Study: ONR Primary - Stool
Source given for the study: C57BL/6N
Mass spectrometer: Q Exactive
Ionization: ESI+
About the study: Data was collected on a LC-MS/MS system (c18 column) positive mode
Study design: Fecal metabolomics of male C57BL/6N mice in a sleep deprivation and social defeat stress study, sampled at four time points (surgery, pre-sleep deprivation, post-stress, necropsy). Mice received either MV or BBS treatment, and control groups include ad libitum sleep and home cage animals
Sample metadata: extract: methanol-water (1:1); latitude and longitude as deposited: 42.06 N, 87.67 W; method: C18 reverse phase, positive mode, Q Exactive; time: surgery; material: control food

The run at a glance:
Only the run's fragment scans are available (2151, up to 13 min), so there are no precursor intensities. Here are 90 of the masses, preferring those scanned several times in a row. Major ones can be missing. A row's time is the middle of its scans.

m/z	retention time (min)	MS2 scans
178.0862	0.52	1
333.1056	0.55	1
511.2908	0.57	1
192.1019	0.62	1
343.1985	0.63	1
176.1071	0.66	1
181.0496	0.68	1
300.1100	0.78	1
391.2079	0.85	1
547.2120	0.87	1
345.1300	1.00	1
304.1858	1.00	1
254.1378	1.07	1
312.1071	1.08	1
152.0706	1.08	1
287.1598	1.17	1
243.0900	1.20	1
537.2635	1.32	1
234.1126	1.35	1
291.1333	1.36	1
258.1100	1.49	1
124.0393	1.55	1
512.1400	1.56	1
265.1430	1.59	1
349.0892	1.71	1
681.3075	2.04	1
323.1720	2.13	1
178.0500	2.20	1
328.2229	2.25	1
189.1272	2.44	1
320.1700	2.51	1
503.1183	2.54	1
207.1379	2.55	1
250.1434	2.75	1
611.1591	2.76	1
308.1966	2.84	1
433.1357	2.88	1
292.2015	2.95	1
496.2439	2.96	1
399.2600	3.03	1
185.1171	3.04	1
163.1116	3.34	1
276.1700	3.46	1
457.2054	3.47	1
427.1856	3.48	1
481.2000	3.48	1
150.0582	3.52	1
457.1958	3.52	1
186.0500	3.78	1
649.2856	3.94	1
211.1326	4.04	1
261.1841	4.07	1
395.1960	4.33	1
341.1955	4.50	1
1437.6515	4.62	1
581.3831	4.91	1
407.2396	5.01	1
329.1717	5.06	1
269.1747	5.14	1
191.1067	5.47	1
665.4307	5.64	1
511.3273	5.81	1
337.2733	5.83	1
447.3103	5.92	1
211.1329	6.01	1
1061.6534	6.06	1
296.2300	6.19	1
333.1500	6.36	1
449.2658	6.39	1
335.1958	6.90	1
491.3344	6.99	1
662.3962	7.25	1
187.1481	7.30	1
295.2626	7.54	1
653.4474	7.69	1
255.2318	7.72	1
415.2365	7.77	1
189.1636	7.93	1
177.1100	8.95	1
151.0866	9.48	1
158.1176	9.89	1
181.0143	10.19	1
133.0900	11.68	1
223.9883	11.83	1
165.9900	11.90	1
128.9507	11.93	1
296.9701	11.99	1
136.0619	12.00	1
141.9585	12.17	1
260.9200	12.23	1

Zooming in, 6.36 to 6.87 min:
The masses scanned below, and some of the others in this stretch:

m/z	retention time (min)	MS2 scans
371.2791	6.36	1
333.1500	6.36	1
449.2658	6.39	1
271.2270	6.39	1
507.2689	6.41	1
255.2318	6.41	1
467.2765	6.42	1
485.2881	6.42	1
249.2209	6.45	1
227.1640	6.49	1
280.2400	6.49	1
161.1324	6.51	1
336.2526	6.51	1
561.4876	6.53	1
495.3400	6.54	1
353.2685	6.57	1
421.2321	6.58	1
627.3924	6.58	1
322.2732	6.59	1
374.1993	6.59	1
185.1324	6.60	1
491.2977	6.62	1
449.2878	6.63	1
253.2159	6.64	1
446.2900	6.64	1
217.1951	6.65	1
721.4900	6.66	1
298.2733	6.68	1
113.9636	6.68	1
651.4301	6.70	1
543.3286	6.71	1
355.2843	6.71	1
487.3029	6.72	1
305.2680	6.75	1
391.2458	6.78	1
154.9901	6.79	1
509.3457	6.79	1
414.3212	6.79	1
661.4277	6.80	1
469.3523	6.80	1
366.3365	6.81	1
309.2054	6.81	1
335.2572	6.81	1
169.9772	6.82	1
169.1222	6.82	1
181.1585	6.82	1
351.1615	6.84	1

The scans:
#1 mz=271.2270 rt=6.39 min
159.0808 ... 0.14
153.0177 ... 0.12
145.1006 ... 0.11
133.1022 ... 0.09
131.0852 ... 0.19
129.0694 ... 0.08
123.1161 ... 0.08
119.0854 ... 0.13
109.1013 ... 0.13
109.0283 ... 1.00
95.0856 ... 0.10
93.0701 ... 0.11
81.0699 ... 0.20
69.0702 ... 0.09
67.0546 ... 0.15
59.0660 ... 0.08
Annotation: Ion formula probably C16H31O3+. A better scan would help confirm this.

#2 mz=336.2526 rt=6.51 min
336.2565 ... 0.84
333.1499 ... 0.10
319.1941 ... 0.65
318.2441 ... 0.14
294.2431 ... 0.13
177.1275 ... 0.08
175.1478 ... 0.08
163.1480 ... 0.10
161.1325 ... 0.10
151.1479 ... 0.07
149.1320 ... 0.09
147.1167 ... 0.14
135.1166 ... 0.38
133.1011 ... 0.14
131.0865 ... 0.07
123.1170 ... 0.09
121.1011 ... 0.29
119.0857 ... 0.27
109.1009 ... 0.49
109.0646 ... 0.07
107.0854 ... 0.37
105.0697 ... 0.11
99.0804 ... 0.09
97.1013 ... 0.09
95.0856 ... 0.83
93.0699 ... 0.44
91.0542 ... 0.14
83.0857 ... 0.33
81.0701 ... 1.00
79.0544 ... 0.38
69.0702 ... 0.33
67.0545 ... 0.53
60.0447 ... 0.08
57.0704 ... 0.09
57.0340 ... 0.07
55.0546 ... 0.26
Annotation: C20H34NO3+; most likely C20H33NO3 as [M+H]+. No structure assigned.
Peak formulas, by exact mass: 336.2565: C20H34NO3+ (precursor) | 294.2431: C18H32NO2+ (C2H2O lost) | 177.1275: C12H17O+ (C8H17NO2 lost) | 175.1478: C13H19+ (C7H15NO3 lost) | 163.1480: C12H19+ (C8H15NO3 lost) | 161.1325: C12H17+ (C8H17NO3 lost) | 151.1479: C11H19+ (C9H15NO3 lost) | 149.1320: C11H17+ (C9H17NO3 lost) | 147.1167: C11H15+ (C9H19NO3 lost) | 135.1166: C10H15+ | 133.1011: C10H13+ | 131.0865: C10H11+ | 123.1170: C9H15+ | 121.1011: C9H13+ | 119.0857: C9H11+ | 109.1009: C8H13+ | 109.0646: C7H9O+ | 107.0854: C8H11+ | 105.0697: C8H9+ | 99.0804: C6H11O+ | 97.1013: C7H13+ | 95.0856: C7H11+ | 93.0699: C7H9+ | 91.0542: C7H7+ | 83.0857: C6H11+ | 81.0701: C6H9+ | 79.0544: C6H7+ | 69.0702: C5H9+ | 67.0545: C5H7+ | 60.0447: C2H6NO+ | 57.0704: C4H9+ | 57.0340: C3H5O+ | 55.0546: C4H7+

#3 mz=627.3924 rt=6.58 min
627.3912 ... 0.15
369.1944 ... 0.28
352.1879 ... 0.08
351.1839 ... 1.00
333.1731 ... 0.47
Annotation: Ranked ion formulas (unconfirmed): C34H59O8S+ 0.62. Top candidate: [M+H]+ of C34H58O8S. Under C34H59O8S+: fragments: 369.1944 C16H33O7S+, 351.1839 C16H31O6S+, 333.1731 C16H29O5S+.

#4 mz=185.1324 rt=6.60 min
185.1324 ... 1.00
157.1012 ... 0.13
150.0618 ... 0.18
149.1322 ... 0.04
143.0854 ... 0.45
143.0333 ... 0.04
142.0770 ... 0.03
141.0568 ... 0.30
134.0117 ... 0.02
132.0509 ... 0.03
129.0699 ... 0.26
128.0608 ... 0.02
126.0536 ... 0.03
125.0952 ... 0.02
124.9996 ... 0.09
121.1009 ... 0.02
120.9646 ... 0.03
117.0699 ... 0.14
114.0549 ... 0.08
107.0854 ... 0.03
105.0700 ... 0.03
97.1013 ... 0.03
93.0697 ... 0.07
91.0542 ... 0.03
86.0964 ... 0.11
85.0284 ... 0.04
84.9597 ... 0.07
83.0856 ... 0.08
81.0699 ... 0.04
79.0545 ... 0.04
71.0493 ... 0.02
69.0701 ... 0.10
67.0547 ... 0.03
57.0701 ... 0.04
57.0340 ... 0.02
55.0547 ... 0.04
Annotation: Losses from the precursor: C2H4 to 157.1012, C3H6 to 143.0854, C4H8 to 129.0699, C5H8 to 117.0699. By mass alone: 157.1012 C12H13+, 143.0854 C11H11+, 129.0699 C10H9+, 117.0699 C9H9+, 107.0854 C8H11+, 105.0700 C8H9+, 93.0697 C7H9+, 91.0542 C7H7+, 81.0699 C6H9+, 79.0545 C6H7+, 67.0547 C5H7+, 55.0547 C4H7+.

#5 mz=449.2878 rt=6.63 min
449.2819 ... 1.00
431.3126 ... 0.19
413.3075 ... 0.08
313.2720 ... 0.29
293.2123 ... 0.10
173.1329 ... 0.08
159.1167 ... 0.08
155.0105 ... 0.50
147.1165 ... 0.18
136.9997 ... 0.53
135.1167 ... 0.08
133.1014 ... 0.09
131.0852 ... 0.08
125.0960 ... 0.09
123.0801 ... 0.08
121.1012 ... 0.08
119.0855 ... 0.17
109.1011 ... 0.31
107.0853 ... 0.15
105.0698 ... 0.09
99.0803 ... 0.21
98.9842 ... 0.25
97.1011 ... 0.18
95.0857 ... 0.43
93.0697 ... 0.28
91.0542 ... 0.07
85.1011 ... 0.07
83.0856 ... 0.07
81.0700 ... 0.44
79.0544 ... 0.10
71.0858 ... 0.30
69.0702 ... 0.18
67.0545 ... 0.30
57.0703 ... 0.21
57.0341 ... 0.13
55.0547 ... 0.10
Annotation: By mass alone: 173.1329 C13H17+, 159.1167 C12H15+, 147.1165 C11H15+, 135.1167 C10H15+, 133.1014 C10H13+, 131.0852 C10H11+, 125.0960 C8H13O+, 123.0801 C8H11O+, 121.1012 C9H13+, 119.0855 C9H11+, 109.1011 C8H13+, 107.0853 C8H11+, 105.0698 C8H9+, 99.0803 C6H11O+, 97.1011 C7H13+, 95.0857 C7H11+, 93.0697 C7H9+, 91.0542 C7H7+, 85.1011 C6H13+, 83.0856 C6H11+, 81.0700 C6H9+, 79.0544 C6H7+, 71.0858 C5H11+, 69.0702 C5H9+, 67.0545 C5H7+, 57.0703 C4H9+, 55.0547 C4H7+.

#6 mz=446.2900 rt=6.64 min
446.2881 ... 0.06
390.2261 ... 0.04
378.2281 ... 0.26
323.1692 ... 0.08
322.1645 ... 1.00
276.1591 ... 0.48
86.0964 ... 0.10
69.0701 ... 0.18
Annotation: Ranked ion formulas (unconfirmed): C26H40NO5+ 0.86. Under C26H40NO5+: peaks explained: 390.2261 C22H32NO5+, 378.2281 C21H32NO5+, 322.1645 C17H24NO5+, 276.1591 C16H22NO3+, 86.0964 C5H12N+, 69.0701 C5H9+. Losses from the precursor: C5H8 to 378.2281.

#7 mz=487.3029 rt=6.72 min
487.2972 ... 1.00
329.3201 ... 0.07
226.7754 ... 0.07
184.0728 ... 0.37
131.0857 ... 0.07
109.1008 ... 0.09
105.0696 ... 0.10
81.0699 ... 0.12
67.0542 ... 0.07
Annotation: Ranked ion formulas (unconfirmed): C27H44NaO6+ 0.23. By mass alone: 131.0857 C10H11+, 109.1008 C8H13+, 105.0696 C8H9+, 81.0699 C6H9+, 67.0542 C5H7+.

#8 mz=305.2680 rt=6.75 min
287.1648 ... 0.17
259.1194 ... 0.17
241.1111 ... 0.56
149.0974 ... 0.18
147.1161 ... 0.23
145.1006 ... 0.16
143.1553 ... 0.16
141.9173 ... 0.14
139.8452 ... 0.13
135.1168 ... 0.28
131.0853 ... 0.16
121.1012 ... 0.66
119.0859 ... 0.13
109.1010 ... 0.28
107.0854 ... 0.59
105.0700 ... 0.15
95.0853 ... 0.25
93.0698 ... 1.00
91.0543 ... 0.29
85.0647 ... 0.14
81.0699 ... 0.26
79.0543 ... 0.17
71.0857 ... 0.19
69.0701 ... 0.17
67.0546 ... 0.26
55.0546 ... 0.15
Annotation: Ion formula probably C17H37O4+. This spectrum alone may not be enough to confirm it.
Chance of each structure for C17H36O4 [M+H]+: 2-[2-(2-undecoxyethoxy)ethoxy]ethanol, CCCCCCCCCCCOCCOCCOCCO 34% | something else 66%
Peak formulas, by exact mass: 147.1161: C11H15+ | 135.1168: C10H15+ | 121.1012: C9H13+ | 119.0859: C9H11+ | 109.1010: C8H13+ | 107.0854: C8H11+ | 105.0700: C8H9+ | 95.0853: C7H11+ | 93.0698: C7H9+ | 91.0543: C7H7+ | 85.0647: C5H9O+ | 81.0699: C6H9+ | 79.0543: C6H7+ | 71.0857: C5H11+ | 69.0701: C5H9+ | 67.0546: C5H7+ | 55.0546: C4H7+

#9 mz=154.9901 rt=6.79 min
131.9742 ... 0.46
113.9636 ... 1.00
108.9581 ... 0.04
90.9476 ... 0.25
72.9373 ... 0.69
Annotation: Likely inorganic or metal-containing ion.

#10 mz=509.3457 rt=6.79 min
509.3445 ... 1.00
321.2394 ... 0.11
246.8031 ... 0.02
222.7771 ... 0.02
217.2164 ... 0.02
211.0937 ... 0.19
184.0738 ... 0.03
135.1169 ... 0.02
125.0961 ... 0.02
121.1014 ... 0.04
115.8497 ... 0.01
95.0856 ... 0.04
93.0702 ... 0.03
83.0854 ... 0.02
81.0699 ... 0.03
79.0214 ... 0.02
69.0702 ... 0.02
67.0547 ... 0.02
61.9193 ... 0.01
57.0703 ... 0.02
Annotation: By mass alone: 135.1169 C10H15+, 125.0961 C8H13O+, 121.1014 C9H13+, 95.0856 C7H11+, 93.0702 C7H9+, 83.0854 C6H11+, 81.0699 C6H9+, 69.0702 C5H9+, 67.0547 C5H7+, 57.0703 C4H9+.

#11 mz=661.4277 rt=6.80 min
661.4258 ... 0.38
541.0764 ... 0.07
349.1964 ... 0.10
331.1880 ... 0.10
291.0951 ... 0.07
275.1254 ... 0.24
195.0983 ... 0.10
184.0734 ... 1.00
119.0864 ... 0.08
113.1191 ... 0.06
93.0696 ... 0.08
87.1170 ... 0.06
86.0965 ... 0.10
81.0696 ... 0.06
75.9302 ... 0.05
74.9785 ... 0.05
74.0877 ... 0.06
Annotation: By mass alone: 93.0696 C7H9+, 87.1170 C6H15+, 86.0965 C5H12N+, 81.0696 C6H9+.

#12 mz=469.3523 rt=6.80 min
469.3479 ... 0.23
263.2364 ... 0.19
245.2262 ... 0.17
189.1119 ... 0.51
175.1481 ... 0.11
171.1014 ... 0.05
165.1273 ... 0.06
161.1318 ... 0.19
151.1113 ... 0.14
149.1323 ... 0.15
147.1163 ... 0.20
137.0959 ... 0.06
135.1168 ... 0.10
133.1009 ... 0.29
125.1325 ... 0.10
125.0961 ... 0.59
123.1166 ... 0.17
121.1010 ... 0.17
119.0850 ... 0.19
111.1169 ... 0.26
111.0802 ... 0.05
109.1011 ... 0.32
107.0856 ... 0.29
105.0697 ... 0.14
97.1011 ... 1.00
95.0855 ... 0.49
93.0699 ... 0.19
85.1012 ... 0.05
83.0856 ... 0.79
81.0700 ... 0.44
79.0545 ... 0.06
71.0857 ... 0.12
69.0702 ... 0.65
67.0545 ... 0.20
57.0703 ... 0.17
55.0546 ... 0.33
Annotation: Ion formula probably C27H49O6+. Another ion of the same compound would help confirm this.
Peak formulas, by exact mass: 469.3479: C27H49O6+ (precursor) | 263.2364: C18H31O+ | 245.2262: C18H29+ | 189.1119: C9H17O4+ | 175.1481: C13H19+ | 171.1014: C9H15O3+ | 165.1273: C11H17O+ | 161.1318: C12H17+ | 151.1113: C10H15O+ | 149.1323: C11H17+ | 147.1163: C11H15+ | 137.0959: C9H13O+ | 135.1168: C10H15+ | 133.1009: C10H13+ | 125.1325: C9H17+ | 125.0961: C8H13O+ | 123.1166: C9H15+ | 121.1010: C9H13+ | 119.0850: C9H11+ | 111.1169: C8H15+ | 111.0802: C7H11O+ | 109.1011: C8H13+ | 107.0856: C8H11+ | 105.0697: C8H9+ | 97.1011: C7H13+ | 95.0855: C7H11+ | 93.0699: C7H9+ | 85.1012: C6H13+ | 83.0856: C6H11+ | 81.0700: C6H9+ | 79.0545: C6H7+ | 71.0857: C5H11+ | 69.0702: C5H9+ | 67.0545: C5H7+ | 57.0703: C4H9+ | 55.0546: C4H7+

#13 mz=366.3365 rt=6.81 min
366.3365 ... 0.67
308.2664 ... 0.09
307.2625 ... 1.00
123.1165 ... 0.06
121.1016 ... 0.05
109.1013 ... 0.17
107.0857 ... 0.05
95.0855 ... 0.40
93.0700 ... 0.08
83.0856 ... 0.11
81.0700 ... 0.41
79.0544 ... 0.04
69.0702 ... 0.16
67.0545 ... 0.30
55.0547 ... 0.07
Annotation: Tentatively the lipid FA 18:2 ester of choline (C23H44NO2, [M]+).
Peak formulas, by exact mass: 366.3365: C23H44NO2+ (precursor) | 307.2625: C20H35O2+ (C3H9N lost) | 123.1165: C9H15+ | 121.1016: C9H13+ | 109.1013: C8H13+ | 107.0857: C8H11+ | 95.0855: C7H11+ | 93.0700: C7H9+ | 83.0856: C6H11+ | 81.0700: C6H9+ | 79.0544: C6H7+ | 69.0702: C5H9+ | 67.0545: C5H7+ | 55.0547: C4H7+

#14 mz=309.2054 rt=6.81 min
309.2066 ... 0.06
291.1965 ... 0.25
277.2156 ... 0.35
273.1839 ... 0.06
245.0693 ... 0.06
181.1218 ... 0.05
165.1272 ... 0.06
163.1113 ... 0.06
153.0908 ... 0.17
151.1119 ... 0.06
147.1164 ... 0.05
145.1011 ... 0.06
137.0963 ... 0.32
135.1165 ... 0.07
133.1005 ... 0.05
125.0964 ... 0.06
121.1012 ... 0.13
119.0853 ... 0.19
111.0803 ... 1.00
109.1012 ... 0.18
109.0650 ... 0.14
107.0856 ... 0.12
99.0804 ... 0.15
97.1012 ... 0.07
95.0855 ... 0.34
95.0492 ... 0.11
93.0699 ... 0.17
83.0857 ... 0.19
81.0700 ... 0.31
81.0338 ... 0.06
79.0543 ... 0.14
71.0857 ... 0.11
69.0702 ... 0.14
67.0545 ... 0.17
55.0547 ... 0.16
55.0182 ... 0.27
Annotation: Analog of FA 18:4; mass difference +31.9898, +O2. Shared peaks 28, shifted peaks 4. Formula C18H28O4, [M+H]+. The formula is firmer than the structure.
Peak formulas, by exact mass: 309.2066: C18H29O4+ (precursor) | 291.1965: C18H27O3+ (H2O lost) | 181.1218: C11H17O2+ (C7H12O2 lost) | 165.1272: C11H17O+ (C7H12O3 lost) | 163.1113: C11H15O+ (C7H14O3 lost) | 153.0908: C9H13O2+ (C9H16O2 lost) | 151.1119: C10H15O+ (C8H14O3 lost) | 147.1164: C11H15+ (C7H14O4 lost) | 145.1011: C11H13+ (C7H16O4 lost) | 135.1165: C10H15+ (C8H14O4 lost) | 133.1005: C10H13+ (C8H16O4 lost) | 121.1012: C9H13+ (C9H16O4 lost) | 119.0853: C9H11+ (C9H18O4 lost) | 111.0803: C7H11O+ (C11H18O3 lost) | 109.1012: C8H13+ | 109.0650: C7H9O+ | 107.0856: C8H11+ | 95.0855: C7H11+ | 95.0492: C6H7O+ | 93.0699: C7H9+ | 83.0857: C6H11+ | 81.0700: C6H9+ | 79.0543: C6H7+ | 71.0857: C5H11+ | 69.0702: C5H9+ | 67.0545: C5H7+ | 55.0547: C4H7+ | 55.0182: C3H3O+

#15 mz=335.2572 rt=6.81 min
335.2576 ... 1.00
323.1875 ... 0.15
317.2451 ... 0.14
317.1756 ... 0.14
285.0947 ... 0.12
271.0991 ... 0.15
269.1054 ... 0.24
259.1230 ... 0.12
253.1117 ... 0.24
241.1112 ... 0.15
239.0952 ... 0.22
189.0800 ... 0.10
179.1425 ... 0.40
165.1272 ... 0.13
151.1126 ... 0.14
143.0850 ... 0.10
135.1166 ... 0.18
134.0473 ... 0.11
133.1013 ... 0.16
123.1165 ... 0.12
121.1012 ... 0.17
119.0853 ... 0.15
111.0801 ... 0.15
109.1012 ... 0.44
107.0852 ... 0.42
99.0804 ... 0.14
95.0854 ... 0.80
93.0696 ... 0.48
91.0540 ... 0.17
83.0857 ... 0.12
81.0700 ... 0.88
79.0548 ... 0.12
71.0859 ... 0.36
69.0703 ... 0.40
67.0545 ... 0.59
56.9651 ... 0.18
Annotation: The ion is best explained as C21H35O3+.
Peak formulas, by exact mass: 335.2576: C21H35O3+ (precursor) | 179.1425: C12H19O+ (C9H16O2 lost) | 165.1272: C11H17O+ (C10H18O2 lost) | 151.1126: C10H15O+ (C11H20O2 lost) | 143.0850: C11H11+ | 135.1166: C10H15+ | 133.1013: C10H13+ | 123.1165: C9H15+ | 121.1012: C9H13+ | 119.0853: C9H11+ | 111.0801: C7H11O+ | 109.1012: C8H13+ | 107.0852: C8H11+ | 99.0804: C6H11O+ | 95.0854: C7H11+ | 93.0696: C7H9+ | 91.0540: C7H7+ | 83.0857: C6H11+ | 81.0700: C6H9+ | 79.0548: C6H7+ | 71.0859: C5H11+ | 69.0703: C5H9+ | 67.0545: C5H7+

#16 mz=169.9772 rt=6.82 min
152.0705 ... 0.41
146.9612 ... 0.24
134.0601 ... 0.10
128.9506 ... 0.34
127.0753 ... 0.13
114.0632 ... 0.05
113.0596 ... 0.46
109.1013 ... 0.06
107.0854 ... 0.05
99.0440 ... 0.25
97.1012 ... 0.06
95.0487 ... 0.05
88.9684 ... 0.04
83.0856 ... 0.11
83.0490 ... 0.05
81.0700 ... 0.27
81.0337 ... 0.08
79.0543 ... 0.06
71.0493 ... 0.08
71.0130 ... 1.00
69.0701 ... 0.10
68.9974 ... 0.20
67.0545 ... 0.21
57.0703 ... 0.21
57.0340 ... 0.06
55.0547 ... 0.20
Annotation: Reads as iron adduct ion (FeC4H6N2O2+).

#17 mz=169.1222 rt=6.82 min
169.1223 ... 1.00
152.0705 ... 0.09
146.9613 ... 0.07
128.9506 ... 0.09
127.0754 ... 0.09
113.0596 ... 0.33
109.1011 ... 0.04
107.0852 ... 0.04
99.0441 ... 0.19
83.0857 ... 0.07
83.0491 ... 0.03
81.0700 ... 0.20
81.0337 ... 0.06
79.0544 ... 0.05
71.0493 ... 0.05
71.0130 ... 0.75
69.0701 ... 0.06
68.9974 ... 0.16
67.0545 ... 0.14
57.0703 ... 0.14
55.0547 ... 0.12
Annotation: Ion formula C10H17O2+; adduct and structure open.
Peak formulas, by exact mass: 169.1223: C10H17O2+ (precursor) | 127.0754: C7H11O2+ (C3H6 lost) | 113.0596: C6H9O2+ (C4H8 lost) | 109.1011: C8H13+ (C2H4O2 lost) | 107.0852: C8H11+ (C2H6O2 lost) | 99.0441: C5H7O2+ (C5H10 lost) | 83.0857: C6H11+ (C4H6O2 lost) | 83.0491: C5H7O+ (C5H10O lost) | 81.0700: C6H9+ (C4H8O2 lost) | 81.0337: C5H5O+ (C5H12O lost) | 79.0544: C6H7+ (C4H10O2 lost) | 71.0493: C4H7O+ (C6H10O lost) | 71.0130: C3H3O2+ (C7H14 lost) | 69.0701: C5H9+ (C5H8O2 lost) | 68.9974: C3HO2+ (C7H16 lost) | 67.0545: C5H7+ (C5H10O2 lost) | 57.0703: C4H9+ (C6H8O2 lost) | 55.0547: C4H7+ (C6H10O2 lost)

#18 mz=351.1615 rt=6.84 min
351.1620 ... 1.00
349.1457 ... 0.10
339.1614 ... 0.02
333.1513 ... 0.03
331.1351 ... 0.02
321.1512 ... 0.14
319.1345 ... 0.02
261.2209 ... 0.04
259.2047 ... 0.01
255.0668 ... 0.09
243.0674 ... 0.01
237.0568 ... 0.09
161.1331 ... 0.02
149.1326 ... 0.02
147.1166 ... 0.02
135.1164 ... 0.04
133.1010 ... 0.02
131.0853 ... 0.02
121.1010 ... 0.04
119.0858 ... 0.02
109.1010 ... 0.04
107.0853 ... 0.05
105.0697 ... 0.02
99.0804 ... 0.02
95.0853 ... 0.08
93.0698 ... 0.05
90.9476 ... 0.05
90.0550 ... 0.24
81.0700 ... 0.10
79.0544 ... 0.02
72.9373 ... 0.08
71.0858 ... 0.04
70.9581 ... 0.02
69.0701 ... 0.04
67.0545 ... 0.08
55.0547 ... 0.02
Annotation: Reads as iron adduct ion (FeC18H31O3+).

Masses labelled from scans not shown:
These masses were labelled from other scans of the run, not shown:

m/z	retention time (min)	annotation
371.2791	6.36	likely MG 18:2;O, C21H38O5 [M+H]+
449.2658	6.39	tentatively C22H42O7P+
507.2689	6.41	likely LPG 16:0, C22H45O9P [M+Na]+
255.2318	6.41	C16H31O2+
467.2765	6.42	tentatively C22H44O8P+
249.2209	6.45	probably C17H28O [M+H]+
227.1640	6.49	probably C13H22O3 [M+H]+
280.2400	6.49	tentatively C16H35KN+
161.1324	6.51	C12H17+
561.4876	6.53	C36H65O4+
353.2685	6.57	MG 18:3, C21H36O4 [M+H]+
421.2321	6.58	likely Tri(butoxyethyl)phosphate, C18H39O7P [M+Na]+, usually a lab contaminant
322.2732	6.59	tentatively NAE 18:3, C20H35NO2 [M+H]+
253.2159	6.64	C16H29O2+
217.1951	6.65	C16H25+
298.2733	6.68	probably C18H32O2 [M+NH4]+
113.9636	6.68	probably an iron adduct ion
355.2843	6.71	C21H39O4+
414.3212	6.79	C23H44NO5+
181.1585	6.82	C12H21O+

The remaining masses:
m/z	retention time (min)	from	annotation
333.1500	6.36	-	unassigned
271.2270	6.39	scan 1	tentatively C16H31O3+
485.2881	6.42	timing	probably [M+H]+ of the molecule that gives 507.2689 (likely LPG 16:0)
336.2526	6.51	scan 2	probably C20H33NO3 [M+H]+
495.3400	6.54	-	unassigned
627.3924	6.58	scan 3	unassigned
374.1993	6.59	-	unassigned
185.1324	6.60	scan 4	unassigned
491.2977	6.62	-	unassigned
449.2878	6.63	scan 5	unassigned
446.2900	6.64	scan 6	unassigned
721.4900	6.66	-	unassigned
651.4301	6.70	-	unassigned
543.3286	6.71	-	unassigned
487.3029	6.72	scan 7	unassigned
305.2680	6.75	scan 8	tentatively C17H37O4+
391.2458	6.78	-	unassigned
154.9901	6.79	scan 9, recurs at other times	probably an inorganic or metal-containing ion (perhaps background, or a peak's tail)
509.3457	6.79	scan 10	unassigned
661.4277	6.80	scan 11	unassigned
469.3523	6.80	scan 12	tentatively C27H49O6+
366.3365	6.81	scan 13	tentatively FA 18:2 ester of choline, C23H44NO2 [M]+
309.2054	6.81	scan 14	probably C18H28O4 [M+H]+
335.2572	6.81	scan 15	C21H35O3+
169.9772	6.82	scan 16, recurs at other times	probably an iron adduct ion (perhaps background, or a peak's tail)
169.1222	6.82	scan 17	C10H17O2+
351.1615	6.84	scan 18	probably an iron adduct ion

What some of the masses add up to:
- At 6.41 min, 2 masses probably come from one molecule, likely LPG 16:0 (C22H45O9P): 507.2689 [M+Na]+ and 485.2881 [M+H]+.